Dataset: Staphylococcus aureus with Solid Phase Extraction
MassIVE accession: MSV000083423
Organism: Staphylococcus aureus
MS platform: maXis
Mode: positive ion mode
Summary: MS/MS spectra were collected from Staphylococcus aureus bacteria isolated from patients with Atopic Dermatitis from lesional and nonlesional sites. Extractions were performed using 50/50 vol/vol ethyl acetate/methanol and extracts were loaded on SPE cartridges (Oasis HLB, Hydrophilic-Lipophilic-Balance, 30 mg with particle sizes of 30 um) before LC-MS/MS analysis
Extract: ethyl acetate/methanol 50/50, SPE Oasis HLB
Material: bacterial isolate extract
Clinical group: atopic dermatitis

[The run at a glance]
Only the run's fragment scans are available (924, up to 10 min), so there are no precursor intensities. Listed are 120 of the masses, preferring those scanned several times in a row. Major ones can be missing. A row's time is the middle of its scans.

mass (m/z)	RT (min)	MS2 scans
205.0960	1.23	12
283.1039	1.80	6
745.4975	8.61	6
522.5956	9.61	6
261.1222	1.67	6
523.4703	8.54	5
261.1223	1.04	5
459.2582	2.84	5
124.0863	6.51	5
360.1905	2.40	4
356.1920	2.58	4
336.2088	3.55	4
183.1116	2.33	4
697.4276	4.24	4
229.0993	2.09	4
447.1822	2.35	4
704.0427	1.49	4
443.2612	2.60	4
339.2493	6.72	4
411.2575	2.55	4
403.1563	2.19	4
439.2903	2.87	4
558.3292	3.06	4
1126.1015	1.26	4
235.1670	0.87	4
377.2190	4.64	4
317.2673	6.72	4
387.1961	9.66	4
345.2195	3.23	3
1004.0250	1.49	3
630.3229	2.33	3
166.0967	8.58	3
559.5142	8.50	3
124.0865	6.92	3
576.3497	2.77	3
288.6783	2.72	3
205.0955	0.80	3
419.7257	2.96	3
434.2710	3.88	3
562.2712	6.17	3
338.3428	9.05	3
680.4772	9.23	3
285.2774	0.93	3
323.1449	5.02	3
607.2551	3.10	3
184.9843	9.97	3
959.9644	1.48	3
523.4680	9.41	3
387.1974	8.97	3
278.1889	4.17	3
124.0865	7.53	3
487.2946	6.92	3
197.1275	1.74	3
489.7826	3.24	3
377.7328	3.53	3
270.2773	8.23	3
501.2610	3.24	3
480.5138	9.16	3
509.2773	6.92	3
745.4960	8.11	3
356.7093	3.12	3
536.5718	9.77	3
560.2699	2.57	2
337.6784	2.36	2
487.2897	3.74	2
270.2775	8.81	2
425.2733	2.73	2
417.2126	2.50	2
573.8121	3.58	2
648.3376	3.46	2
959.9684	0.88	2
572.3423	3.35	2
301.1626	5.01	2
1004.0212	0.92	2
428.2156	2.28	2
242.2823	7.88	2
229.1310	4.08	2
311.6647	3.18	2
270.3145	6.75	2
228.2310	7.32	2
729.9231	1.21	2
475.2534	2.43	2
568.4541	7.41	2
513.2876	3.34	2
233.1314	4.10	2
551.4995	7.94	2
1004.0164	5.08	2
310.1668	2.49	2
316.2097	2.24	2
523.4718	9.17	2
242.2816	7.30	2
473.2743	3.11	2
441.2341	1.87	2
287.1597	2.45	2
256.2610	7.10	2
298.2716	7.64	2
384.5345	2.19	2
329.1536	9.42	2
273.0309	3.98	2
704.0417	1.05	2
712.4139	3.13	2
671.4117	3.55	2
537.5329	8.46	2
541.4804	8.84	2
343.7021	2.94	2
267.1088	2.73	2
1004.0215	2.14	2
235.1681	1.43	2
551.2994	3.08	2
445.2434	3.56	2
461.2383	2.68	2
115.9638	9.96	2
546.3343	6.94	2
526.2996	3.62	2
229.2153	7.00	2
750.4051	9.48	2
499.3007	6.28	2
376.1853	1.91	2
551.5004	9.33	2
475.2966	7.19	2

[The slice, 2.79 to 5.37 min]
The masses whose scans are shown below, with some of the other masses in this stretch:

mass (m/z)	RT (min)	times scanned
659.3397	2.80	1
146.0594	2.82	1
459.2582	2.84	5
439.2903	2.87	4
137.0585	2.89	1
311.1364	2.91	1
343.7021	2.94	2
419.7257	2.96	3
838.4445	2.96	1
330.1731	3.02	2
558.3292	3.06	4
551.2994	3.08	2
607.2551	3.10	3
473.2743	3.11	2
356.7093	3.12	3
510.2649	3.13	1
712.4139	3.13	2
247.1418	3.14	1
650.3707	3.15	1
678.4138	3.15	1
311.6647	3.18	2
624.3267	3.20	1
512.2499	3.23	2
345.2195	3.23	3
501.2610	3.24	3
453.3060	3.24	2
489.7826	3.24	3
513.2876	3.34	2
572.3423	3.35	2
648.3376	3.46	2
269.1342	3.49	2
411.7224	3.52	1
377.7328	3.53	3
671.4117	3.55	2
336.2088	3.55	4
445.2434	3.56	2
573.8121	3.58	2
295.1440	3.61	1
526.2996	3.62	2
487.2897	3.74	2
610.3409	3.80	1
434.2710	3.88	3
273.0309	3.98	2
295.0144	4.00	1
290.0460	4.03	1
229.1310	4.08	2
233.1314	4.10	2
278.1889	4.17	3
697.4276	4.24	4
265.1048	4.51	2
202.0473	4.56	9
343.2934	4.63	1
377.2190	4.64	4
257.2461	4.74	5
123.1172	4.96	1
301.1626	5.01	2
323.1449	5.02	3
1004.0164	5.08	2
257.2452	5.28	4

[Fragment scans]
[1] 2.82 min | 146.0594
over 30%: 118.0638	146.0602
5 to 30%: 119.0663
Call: Tentative composition C9H8NO+.
Annotated peaks:
- 118.0638 C8H8N+
- 146.0602 C9H8NO+ (precursor)

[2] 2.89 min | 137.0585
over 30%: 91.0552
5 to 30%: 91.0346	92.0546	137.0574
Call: Likely formula C8H8O2 ([M+H]+, ion C8H9O2+).
Annotated peaks:
- 91.0552 C7H7+
- 137.0574 C8H9O2+ (precursor)
Candidates for C8H8O2 [M+H]+, with the chance of each:
- Phenylacetic acid, O=C(O)Cc1ccccc1 0.11
- 2-Hydroxyacetophenone, O=C(CO)c1ccccc1 0.04
- something else 0.85

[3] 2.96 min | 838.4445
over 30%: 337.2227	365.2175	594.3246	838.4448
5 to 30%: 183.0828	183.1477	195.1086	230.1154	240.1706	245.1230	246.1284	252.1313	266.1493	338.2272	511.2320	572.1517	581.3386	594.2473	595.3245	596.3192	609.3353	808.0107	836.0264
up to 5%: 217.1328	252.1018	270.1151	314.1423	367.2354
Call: Likely formula C41H59N9O10 ([M+H]+, ion C41H60N9O10+). A better scan would help confirm this.
Annotated peaks:
- 183.1477 C10H19N2O+
- 217.1328 C13H17N2O+
- 240.1706 C12H22N3O2+
- 572.1517 C22H22N9O10+
- 838.4448 C41H60N9O10+ (precursor)
Candidates for C41H59N9O10 [M+H]+, with the chance of each:
- CCC(C)C(NC(=O)C1CCCN1C(=O)CNC(=O)C1CCCN1C(=O)C(Cc1ccccc1)NC(=O)C1CCCN1)C(=O)N1CCCC1C(=O)NC(CC(N)=O)C(=O)O 0.35
- CC(C)CC(NC(=O)C1CCCN1C(=O)CNC(=O)C1CCCN1C(=O)C(Cc1ccccc1)NC(=O)C1CCCN1)C(=O)N1CCCC1C(=O)NC(CC(N)=O)C(=O)O (in silico) 0.03
- something else 0.62

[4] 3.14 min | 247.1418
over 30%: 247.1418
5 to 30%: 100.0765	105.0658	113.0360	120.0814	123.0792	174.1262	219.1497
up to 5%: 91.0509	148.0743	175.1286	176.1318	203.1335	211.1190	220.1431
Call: Tentative composition C14H19N2O2+.
Annotated peaks:
- 91.0509 C2H7N2O2+
- 100.0765 C5H10NO+
- 105.0658 C3H9N2O2+
- 113.0360 C4H5N2O2+
- 120.0814 C8H10N+
- 123.0792 C8H11O+
- 148.0743 C9H10NO+
- 174.1262 C12H16N+
- 219.1497 C13H19N2O+
- 247.1418 C14H19N2O2+ (precursor)

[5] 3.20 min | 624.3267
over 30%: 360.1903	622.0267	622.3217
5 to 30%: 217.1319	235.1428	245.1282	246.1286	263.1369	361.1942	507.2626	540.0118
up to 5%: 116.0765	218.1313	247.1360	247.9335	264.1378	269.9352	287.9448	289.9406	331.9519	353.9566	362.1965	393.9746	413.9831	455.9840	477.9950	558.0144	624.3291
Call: Tentative composition C28H50NO14+. The call may need more than this one scan. Much of the strong signal is not assigned to this ion.

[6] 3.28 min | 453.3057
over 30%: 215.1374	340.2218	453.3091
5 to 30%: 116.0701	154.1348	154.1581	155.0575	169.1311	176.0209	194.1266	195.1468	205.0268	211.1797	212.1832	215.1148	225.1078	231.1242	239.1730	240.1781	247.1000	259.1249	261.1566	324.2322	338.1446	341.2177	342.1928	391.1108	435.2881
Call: Small ions: 154.1581 C10H20N+, 116.0701 C5H10NO2+.

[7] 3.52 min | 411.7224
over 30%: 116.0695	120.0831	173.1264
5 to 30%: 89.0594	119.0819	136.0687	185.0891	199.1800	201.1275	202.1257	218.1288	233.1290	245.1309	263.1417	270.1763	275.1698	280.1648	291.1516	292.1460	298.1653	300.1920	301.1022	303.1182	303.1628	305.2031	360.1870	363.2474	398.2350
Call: Small ions: 116.0695 C5H10NO2+, 89.0594 C4H9O2+.

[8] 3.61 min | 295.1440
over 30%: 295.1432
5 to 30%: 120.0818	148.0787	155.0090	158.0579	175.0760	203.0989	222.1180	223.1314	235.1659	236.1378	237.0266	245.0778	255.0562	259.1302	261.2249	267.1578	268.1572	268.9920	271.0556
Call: Tentative composition C18H19N2O2+. A better scan would help confirm this.

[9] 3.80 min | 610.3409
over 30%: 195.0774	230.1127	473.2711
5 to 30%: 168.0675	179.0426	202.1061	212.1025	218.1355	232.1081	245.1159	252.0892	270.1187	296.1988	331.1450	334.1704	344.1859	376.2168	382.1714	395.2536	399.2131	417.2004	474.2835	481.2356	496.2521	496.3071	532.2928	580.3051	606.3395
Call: Neutral losses: C6H6 to 532.2928.

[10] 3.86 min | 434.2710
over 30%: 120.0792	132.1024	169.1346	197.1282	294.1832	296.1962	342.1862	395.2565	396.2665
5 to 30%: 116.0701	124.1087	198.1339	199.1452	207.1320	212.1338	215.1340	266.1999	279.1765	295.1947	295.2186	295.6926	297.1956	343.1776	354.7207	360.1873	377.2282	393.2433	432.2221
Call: Small ions: 169.1346 C9H17N2O+, 116.0701 C5H10NO2+.

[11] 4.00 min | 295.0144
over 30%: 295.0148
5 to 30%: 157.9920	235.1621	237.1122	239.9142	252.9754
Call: Ion formula C13H8N2NaO3S+; adduct and structure open. This ion alone may not settle the call.

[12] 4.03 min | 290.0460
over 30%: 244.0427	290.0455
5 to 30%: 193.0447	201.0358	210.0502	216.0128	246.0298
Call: Likely formula C14H11NO4S ([M+H]+, ion C14H12NO4S+).
Annotated peaks:
- 201.0358 C12H9OS+
- 216.0128 C11H6NO2S+
- 244.0427 C13H10NO2S+
- 290.0455 C14H12NO4S+ (precursor)

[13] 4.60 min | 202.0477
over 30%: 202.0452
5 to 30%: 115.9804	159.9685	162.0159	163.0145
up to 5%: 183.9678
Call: Tentative composition C9H9NNaO3+.

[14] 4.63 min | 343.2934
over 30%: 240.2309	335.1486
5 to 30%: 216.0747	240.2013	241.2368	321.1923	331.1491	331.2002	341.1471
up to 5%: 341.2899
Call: Tentative composition C19H39N2O3+. Much of the strong signal is not assigned to this ion.

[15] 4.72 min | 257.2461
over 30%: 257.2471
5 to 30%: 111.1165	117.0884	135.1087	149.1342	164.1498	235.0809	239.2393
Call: Tentative composition C16H33O2+.

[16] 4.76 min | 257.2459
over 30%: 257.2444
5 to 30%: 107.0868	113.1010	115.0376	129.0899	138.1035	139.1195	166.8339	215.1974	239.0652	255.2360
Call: Tentative composition C16H33O2+. A better scan would help confirm this.

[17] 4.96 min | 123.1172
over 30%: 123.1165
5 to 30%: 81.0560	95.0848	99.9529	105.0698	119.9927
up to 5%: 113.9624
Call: Tentative composition C9H15+. A better scan would help confirm this.

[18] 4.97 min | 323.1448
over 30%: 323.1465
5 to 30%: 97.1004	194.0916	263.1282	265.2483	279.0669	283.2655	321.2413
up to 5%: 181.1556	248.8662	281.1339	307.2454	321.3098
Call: Tentative composition C15H24NaO6+. A better scan would help confirm this.

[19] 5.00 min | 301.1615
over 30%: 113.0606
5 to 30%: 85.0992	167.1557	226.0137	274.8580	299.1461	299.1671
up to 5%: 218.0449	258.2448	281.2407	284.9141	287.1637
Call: Tentative composition C15H25O6+. This ion alone may not settle the call.
Annotated peaks:
- 85.0992 C6H13+
- 113.0606 C6H9O2+

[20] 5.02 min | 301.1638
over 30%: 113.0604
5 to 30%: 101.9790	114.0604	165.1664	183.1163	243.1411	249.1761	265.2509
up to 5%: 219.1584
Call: Candidate ion formulas, none certain: C15H25O6+, score 0.20.

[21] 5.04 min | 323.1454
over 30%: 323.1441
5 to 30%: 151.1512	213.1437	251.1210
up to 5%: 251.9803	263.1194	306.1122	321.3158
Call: Tentative composition C15H24NaO6+. A better scan would help confirm this.

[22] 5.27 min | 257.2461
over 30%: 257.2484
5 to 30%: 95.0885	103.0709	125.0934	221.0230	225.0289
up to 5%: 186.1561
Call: Tentative composition C16H33O2+. A better scan would help confirm this.

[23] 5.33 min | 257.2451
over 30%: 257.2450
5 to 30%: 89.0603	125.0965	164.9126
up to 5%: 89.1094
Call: Tentative composition C16H33O2+. A better scan would help confirm this.
Annotated peaks:
- 125.0965 C8H13O+
- 257.2450 C16H33O2+ (precursor)

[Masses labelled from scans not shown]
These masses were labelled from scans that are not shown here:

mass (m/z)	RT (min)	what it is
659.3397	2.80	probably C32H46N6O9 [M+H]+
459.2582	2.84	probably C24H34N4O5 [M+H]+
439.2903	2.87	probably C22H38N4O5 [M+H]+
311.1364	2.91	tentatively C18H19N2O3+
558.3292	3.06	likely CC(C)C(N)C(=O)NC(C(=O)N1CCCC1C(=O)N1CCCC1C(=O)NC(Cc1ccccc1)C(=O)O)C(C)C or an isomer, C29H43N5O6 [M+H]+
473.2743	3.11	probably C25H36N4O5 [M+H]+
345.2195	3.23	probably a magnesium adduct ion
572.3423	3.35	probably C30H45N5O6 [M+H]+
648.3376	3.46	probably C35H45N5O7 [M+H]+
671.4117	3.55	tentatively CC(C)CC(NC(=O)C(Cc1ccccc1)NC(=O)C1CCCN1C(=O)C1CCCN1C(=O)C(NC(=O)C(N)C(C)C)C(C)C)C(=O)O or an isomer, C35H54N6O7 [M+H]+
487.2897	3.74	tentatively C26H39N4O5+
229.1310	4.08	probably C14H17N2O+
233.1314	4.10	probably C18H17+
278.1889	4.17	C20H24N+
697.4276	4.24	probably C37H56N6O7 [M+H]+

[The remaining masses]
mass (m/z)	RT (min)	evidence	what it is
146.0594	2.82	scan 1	tentatively C9H8NO+
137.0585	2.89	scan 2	probably C8H8O2 [M+H]+
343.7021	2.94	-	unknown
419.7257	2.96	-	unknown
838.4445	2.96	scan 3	probably C41H59N9O10 [M+H]+
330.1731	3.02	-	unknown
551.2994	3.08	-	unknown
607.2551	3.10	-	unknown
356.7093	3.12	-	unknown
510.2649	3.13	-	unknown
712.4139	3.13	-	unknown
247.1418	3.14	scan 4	tentatively C14H19N2O2+
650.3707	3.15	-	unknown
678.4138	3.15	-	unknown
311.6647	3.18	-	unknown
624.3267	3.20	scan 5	tentatively C28H50NO14+ (the spectrum may be mixed)
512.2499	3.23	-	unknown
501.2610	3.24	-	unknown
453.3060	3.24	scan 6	unknown
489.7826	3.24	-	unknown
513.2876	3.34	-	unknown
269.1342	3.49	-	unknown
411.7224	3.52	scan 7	unknown
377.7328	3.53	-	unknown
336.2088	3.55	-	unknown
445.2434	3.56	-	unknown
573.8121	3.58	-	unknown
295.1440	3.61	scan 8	tentatively C18H19N2O2+
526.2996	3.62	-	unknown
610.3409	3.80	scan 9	unknown
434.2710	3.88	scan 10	unknown
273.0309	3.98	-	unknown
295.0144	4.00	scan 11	probably C13H8N2NaO3S+
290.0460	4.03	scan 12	probably C14H11NO4S [M+H]+
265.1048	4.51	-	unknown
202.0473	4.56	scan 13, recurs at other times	tentatively C9H9NNaO3+ (perhaps background, or a peak's tail)
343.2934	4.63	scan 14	tentatively C19H39N2O3+ (the spectrum may be mixed)
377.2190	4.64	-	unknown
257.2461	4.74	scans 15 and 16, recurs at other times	tentatively C16H33O2+ (perhaps background, or a peak's tail)
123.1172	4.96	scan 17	tentatively C9H15+
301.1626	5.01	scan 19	tentatively C15H25O6+
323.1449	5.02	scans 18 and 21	tentatively C15H24NaO6+
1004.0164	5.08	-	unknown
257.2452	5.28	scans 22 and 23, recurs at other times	tentatively C16H33O2+ (perhaps background, or a peak's tail)